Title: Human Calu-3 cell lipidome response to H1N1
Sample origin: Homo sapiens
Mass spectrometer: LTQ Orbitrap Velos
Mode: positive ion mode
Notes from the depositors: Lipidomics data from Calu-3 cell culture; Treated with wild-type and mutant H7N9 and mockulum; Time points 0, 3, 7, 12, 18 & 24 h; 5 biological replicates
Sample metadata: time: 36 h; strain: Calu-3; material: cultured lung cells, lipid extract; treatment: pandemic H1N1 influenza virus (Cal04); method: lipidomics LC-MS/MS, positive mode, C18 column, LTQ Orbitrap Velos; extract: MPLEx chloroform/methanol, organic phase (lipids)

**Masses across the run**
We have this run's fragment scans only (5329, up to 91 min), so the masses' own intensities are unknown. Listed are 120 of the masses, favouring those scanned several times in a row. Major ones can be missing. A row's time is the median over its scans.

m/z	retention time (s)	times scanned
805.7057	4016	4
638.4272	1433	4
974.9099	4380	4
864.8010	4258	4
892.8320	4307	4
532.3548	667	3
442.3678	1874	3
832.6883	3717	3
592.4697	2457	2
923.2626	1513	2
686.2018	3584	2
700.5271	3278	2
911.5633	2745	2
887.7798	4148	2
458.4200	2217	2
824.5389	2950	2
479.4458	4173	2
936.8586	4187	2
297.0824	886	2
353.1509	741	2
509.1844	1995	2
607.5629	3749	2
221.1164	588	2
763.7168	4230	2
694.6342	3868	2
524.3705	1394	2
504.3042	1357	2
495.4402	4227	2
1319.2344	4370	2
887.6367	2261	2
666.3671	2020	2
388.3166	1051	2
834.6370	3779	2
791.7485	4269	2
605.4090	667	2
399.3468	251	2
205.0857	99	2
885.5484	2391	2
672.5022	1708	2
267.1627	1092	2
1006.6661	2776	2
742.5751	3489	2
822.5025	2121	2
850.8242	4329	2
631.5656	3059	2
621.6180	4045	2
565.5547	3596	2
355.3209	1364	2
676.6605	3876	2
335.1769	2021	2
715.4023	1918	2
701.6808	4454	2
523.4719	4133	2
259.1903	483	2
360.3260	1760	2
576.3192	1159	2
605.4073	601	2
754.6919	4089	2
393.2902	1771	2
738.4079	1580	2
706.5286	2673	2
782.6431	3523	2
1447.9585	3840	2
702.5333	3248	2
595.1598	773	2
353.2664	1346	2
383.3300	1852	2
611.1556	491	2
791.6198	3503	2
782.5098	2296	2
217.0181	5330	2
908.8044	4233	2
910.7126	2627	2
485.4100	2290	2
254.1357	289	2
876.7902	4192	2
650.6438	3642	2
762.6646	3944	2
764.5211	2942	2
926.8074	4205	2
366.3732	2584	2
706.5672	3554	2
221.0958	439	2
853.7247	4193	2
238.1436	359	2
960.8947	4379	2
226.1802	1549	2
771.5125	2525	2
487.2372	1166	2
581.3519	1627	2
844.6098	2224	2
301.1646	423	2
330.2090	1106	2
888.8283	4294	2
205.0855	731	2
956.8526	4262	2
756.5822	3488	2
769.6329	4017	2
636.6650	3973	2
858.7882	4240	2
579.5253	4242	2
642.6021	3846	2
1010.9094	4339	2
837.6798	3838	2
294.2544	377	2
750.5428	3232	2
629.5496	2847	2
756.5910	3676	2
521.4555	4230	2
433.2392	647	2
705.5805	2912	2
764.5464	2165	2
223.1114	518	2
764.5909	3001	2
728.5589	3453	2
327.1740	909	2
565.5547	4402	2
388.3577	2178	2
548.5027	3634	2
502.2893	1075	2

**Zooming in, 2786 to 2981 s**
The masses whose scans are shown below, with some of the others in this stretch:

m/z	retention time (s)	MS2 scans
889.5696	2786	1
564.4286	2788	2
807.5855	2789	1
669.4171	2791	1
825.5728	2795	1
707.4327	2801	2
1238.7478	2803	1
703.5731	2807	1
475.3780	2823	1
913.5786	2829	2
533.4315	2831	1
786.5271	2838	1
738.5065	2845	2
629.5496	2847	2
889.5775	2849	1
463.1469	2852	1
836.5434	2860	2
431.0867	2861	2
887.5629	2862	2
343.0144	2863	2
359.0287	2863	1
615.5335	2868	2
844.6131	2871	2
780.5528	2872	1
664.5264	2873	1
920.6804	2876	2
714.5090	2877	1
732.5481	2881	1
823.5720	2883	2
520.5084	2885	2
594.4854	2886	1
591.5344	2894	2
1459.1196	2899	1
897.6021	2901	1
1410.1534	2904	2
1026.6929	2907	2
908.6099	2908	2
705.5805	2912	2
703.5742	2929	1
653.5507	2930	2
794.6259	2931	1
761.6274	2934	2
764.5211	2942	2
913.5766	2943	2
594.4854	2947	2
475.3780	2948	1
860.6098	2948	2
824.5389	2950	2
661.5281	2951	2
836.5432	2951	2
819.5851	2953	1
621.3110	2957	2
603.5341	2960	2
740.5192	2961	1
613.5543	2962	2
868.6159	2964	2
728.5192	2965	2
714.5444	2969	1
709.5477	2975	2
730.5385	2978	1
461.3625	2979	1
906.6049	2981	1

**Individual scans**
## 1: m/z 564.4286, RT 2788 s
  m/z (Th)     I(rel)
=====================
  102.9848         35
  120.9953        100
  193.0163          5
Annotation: Likely formula C30H58O6S ([M+NH4]+, ion C30H62NO6S+).
Assigned peaks:
  m/z 193.0163 C6H9O5S+
  m/z 120.9953 C3H5O3S+
  m/z 102.9848 C3H3O2S+
Ranked candidates for C30H58O6S [M+NH4]+:
  0.46 Propanoic acid, 3,3'-sulfonylbis-, didodecyl ester, CCCCCCCCCCCCOC(=O)CCS(=O)(=O)CCC(=O)OCCCCCCCCCCCC
  0.54 not listed

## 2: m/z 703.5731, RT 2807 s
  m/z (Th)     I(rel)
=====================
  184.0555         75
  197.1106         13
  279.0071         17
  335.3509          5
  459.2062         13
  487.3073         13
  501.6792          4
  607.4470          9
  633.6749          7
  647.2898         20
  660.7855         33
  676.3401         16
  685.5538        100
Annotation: Tentative composition C39H80N2O6P+.

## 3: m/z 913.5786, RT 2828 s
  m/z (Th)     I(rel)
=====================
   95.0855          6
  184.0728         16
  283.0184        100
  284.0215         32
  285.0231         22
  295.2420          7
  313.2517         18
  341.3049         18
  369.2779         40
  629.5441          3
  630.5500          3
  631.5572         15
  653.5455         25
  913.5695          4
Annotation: Tentative composition C49H86O13P+.

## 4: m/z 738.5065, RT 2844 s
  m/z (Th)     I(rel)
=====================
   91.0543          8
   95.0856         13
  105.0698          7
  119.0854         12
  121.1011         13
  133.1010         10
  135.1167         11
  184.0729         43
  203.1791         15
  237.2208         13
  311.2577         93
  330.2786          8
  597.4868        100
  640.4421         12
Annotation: Ion formula C41H73NO8P+; adduct and structure open.
Assigned peaks:
  m/z 597.4868 C39H65O4+ (C2H8NO4P lost)
  m/z 330.2786 C22H36NO+
  m/z 311.2577 C19H35O3+
  m/z 237.2208 C16H29O+
  m/z 203.1791 C15H23+
  m/z 184.0729 C5H15NO4P+
  m/z 135.1167 C10H15+
  m/z 133.1010 C10H13+
  m/z 121.1011 C9H13+
  m/z 119.0854 C9H11+
  m/z 105.0698 C8H9+
  m/z 95.0856 C7H11+
  m/z 91.0543 C7H7+

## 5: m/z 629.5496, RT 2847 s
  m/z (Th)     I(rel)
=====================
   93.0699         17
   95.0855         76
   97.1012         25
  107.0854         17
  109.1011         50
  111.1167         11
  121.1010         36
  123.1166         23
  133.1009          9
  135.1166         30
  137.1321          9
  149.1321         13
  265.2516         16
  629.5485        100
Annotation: Tentative composition C41H73O4+.
Assigned peaks:
  m/z 629.5485 C41H73O4+ precursor
  m/z 265.2516 C18H33O+
  m/z 149.1321 C11H17+
  m/z 137.1321 C10H17+
  m/z 135.1166 C10H15+
  m/z 133.1009 C10H13+
  m/z 123.1166 C9H15+
  m/z 121.1010 C9H13+
  m/z 111.1167 C8H15+
  m/z 109.1011 C8H13+
  m/z 107.0854 C8H11+
  m/z 97.1012 C7H13+
  m/z 95.0855 C7H11+
  m/z 93.0699 C7H9+

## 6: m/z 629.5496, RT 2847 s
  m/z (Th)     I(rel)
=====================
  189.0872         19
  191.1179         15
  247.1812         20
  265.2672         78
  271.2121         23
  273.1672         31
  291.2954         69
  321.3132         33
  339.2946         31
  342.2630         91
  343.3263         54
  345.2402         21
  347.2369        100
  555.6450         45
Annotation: Ion formula C41H73O4+; adduct and structure open. This scan alone may not settle the call.

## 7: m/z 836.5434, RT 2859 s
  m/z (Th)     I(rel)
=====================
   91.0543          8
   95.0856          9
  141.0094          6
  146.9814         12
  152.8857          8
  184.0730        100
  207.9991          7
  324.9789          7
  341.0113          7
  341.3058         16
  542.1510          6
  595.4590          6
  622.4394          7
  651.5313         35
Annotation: Likely the lipid PS 40:6 (C46H78NO10P, [M+H]+).
Assigned peaks:
  m/z 341.3058 C21H41O3+
  m/z 184.0730 C5H15NO4P+
  m/z 95.0856 C7H11+
  m/z 91.0543 C7H7+

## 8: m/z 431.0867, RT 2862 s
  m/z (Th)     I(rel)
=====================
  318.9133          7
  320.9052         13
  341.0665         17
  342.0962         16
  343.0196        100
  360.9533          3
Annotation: Likely inorganic or metal-containing ion. This scan alone may not settle the call.

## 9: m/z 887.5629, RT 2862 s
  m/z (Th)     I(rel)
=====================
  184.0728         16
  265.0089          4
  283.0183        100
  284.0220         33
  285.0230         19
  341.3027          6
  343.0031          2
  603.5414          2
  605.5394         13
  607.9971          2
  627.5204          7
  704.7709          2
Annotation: Tentative composition C47H84O13P+. This scan alone may not settle the call.

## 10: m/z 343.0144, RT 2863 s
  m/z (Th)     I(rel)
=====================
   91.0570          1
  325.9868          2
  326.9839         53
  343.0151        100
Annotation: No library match. Formula candidates: C16H9Cl2N4O+ 0.59; C13H12ClN2O5S+ 0.31; C14H12KN2O4S+ 0.09. If right, neutral C16H8Cl2N4O, [M+H]+.

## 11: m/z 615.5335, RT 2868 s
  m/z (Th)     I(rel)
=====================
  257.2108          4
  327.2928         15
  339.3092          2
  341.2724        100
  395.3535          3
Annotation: Tentative composition C40H71O4+. This scan alone may not settle the call. Much of the strong signal is not assigned to this ion.

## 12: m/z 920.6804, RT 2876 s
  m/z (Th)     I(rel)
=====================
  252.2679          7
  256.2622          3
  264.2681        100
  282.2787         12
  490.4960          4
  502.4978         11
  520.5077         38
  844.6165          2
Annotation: Likely formula C48H90N2O13 ([M+NH4]+, ion C48H94N3O13+).
Assigned peaks:
  m/z 520.5077 C34H66NO2+
  m/z 502.4978 C34H64NO+
  m/z 282.2787 C18H36NO+
  m/z 264.2681 C18H34N+
  m/z 252.2679 C17H34N+
Ranked candidates for C48H90N2O13 [M+NH4]+:
  0.09 CCCCCCCCCCCCCC=CC(O)C(COC1OC(CO)C(OC2OC(CO)C(O)C(O)C2NC(C)=O)C(O)C1O)NC(=O)CCCCCCCCCCCCCCC (in silico)
  0.03 CCCCCCCCCCCCCC=CC(O)C(COC1OC(CO)C(OC2OC(CO)C(O)C(O)C2O)C(O)C1NC(C)=O)NC(=O)CCCCCCCCCCCCCCC
  0.88 not listed

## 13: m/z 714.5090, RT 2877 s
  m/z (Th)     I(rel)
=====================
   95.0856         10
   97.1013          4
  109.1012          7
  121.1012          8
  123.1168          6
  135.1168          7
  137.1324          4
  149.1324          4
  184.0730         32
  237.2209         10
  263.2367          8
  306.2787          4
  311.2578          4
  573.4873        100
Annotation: Ion formula C39H73NO8P+; adduct and structure open. Class: Glycerophospholipids.
Assigned peaks:
  m/z 573.4873 C37H65O4+ (C2H8NO4P lost)
  m/z 306.2787 C20H36NO+
  m/z 263.2367 C18H31O+
  m/z 237.2209 C16H29O+
  m/z 184.0730 C5H15NO4P+
  m/z 137.1324 C10H17+
  m/z 135.1168 C10H15+
  m/z 123.1168 C9H15+
  m/z 121.1012 C9H13+
  m/z 109.1012 C8H13+
  m/z 95.0856 C7H11+

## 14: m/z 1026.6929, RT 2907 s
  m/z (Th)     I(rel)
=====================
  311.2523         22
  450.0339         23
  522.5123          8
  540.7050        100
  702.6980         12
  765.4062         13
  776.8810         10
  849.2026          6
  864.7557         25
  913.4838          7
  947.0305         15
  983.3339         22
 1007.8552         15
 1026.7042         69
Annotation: Tentative composition C52H100NO18+. This scan alone may not settle the call. Much of the strong signal is not assigned to this ion.

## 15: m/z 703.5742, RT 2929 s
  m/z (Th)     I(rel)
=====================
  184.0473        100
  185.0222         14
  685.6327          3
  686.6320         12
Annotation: Tentative composition C39H80N2O6P+.

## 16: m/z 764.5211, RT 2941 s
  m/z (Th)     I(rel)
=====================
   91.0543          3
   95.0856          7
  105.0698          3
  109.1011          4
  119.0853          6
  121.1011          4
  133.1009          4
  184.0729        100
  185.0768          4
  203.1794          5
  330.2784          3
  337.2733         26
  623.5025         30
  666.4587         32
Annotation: Ion formula C43H75NO8P+; adduct and structure open.
Assigned peaks:
  m/z 666.4587 C38H67O7P+•
  m/z 623.5025 C41H67O4+ (C2H8NO4P lost)
  m/z 337.2733 C21H37O3+
  m/z 203.1794 C15H23+
  m/z 184.0729 C5H15NO4P+
  m/z 133.1009 C10H13+
  m/z 119.0853 C9H11+
  m/z 109.1011 C8H13+
  m/z 95.0856 C7H11+

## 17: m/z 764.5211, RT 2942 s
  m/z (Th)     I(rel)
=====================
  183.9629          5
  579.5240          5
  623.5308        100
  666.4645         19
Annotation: Likely the lipid PE 38:6 (C43H74NO8P, [M+H]+).
Assigned peaks:
  m/z 666.4645 C41H65NO4P+

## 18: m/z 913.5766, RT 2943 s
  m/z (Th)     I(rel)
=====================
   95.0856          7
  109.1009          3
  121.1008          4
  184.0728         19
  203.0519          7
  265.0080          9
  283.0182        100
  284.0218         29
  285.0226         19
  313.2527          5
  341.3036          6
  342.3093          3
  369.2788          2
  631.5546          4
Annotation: Likely formula C47H87O13P ([M+Na]+, ion C47H87NaO13P+). Class: Glycerophospholipids.
Assigned peaks:
  m/z 341.3036 C21H41O3+
  m/z 313.2527 C22H33O+
  m/z 283.0182 C6H13NaO9P+
  m/z 265.0080 C6H11NaO8P+
  m/z 203.0519 C6H12NaO6+
  m/z 95.0856 C7H11+

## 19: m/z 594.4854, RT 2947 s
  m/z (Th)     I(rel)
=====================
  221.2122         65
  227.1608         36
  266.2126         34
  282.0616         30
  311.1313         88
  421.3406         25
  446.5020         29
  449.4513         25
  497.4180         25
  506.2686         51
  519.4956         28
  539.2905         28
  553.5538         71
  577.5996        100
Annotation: Ion formula C32H69NO6P+; adduct and structure open. This scan alone may not settle the call.

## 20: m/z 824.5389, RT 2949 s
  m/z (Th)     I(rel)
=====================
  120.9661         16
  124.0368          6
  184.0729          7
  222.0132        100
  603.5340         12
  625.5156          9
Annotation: Likely formula C43H80NO10P ([M+Na]+, ion C43H80NNaO10P+). Class: Glycerophospholipids.
Assigned peaks:
  m/z 222.0132 C4H10NNaO6P+
  m/z 124.0368 C4H7NNaO2+
Ranked candidates for C43H80NO10P [M+Na]+:
  0.25 CCCCCCCCC=CCCCCCCCC(=O)OCC(COP(=O)(O)OCC(N)C(=O)OC)OC(=O)CCCCCCCC=CCCCCCCCC
  0.05 CCCCCCCCC=CCCCCCCCC(=O)OCC(COP(=O)(O)OCCNCC(=O)O)OC(=O)CCCCCCCC=CCCCCCCCC (in silico)
  0.70 not listed

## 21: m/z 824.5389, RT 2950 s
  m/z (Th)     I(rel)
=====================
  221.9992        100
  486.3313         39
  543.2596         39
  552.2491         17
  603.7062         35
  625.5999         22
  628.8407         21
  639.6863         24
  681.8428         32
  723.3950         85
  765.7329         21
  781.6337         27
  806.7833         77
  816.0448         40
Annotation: Ion formula C43H80NNaO10P+; adduct and structure open. This scan alone may not settle the call.

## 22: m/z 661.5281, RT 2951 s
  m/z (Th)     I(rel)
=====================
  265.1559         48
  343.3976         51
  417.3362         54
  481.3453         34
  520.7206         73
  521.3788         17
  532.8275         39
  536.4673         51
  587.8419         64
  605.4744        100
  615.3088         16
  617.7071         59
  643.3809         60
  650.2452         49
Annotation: Ion formula C36H74N2O6P+; adduct and structure open. This scan alone may not settle the call.

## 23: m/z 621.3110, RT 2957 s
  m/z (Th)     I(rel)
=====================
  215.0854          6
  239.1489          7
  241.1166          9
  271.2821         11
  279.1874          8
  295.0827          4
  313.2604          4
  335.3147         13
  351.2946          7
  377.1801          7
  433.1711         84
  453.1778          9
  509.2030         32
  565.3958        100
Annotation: Tentative composition C33H51O7P2+. This scan alone may not settle the call.

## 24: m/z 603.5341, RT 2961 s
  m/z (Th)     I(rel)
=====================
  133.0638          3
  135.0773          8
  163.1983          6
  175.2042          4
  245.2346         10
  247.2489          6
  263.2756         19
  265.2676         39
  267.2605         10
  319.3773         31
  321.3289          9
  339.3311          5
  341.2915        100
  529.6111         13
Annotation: Ion formula C39H71O4+; adduct and structure open. This scan alone may not settle the call.

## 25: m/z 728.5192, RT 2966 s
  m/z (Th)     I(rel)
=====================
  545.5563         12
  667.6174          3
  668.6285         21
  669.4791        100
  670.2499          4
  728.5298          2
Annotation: Likely formula C38H76NO8P ([M+Na]+, ion C38H76NNaO8P+). Class: Glycerophospholipids. This scan alone may not settle the call.
Assigned peaks:
  m/z 669.4791 C36H71NaO7P+ (C2H5NO lost)

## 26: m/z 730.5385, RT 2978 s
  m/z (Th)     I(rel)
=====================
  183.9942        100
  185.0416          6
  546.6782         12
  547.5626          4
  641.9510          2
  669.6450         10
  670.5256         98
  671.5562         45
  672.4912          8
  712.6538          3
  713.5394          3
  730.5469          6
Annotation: Tentative composition C40H77NO8P+. This scan alone may not settle the call.

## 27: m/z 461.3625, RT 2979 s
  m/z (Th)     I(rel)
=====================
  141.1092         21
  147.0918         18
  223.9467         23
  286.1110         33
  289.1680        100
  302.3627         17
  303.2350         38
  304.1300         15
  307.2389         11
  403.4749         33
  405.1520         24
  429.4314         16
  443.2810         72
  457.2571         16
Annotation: Tentative composition C29H49O4+. This scan alone may not settle the call.

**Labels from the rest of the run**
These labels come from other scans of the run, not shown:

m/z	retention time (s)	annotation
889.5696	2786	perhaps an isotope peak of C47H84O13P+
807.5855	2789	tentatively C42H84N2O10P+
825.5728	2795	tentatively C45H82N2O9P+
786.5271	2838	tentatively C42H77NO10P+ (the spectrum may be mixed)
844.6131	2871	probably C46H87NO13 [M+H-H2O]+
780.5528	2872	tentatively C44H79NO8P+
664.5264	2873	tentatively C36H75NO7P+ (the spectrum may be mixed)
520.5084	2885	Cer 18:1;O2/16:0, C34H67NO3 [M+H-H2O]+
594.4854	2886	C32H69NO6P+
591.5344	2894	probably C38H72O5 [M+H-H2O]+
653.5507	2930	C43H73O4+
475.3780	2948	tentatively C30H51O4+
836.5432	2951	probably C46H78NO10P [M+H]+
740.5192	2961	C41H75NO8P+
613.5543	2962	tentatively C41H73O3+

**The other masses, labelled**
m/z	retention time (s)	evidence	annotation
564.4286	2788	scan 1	probably C30H58O6S [M+NH4]+
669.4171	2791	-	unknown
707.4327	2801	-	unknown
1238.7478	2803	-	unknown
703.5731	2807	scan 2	tentatively C39H80N2O6P+
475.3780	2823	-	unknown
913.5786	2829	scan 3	tentatively C49H86O13P+
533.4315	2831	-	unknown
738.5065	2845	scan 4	C41H73NO8P+
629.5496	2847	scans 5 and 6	tentatively C41H73O4+
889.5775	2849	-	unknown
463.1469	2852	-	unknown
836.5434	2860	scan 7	likely PS 40:6, C46H78NO10P [M+H]+
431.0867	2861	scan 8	probably an inorganic or metal-containing ion
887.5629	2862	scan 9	tentatively C47H84O13P+
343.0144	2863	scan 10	unknown
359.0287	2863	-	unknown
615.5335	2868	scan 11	tentatively C40H71O4+ (the spectrum may be mixed)
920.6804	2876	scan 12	probably C48H90N2O13 [M+NH4]+
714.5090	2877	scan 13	C39H73NO8P+
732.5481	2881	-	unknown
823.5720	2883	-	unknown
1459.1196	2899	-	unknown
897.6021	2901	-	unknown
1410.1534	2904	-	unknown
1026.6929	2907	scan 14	tentatively C52H100NO18+ (the spectrum may be mixed)
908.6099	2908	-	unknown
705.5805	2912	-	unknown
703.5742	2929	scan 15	tentatively C39H80N2O6P+
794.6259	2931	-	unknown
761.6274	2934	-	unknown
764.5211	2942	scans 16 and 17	likely PE 38:6, C43H74NO8P [M+H]+
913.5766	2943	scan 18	probably C47H87O13P [M+Na]+
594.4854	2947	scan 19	probably C32H69NO6P+
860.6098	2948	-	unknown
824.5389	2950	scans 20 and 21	probably C43H80NO10P [M+Na]+
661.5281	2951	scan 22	probably C36H74N2O6P+
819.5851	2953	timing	probably [M+NH4]+ of the molecule that gives 824.5389 (C43H80NO10P)
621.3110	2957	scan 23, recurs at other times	tentatively C33H51O7P2+ (perhaps background, or a peak's tail)
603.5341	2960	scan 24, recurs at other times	probably C39H71O4+ (perhaps background, or a peak's tail)
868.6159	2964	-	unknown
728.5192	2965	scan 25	probably C38H76NO8P [M+Na]+
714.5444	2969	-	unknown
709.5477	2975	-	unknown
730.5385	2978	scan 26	tentatively C40H77NO8P+
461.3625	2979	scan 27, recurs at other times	tentatively C29H49O4+ (perhaps background, or a peak's tail)
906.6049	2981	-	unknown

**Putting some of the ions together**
- At 2950 s, 2 masses probably come from one molecule, C43H80NO10P: 824.5389 [M+Na]+ and 819.5851 [M+NH4]+.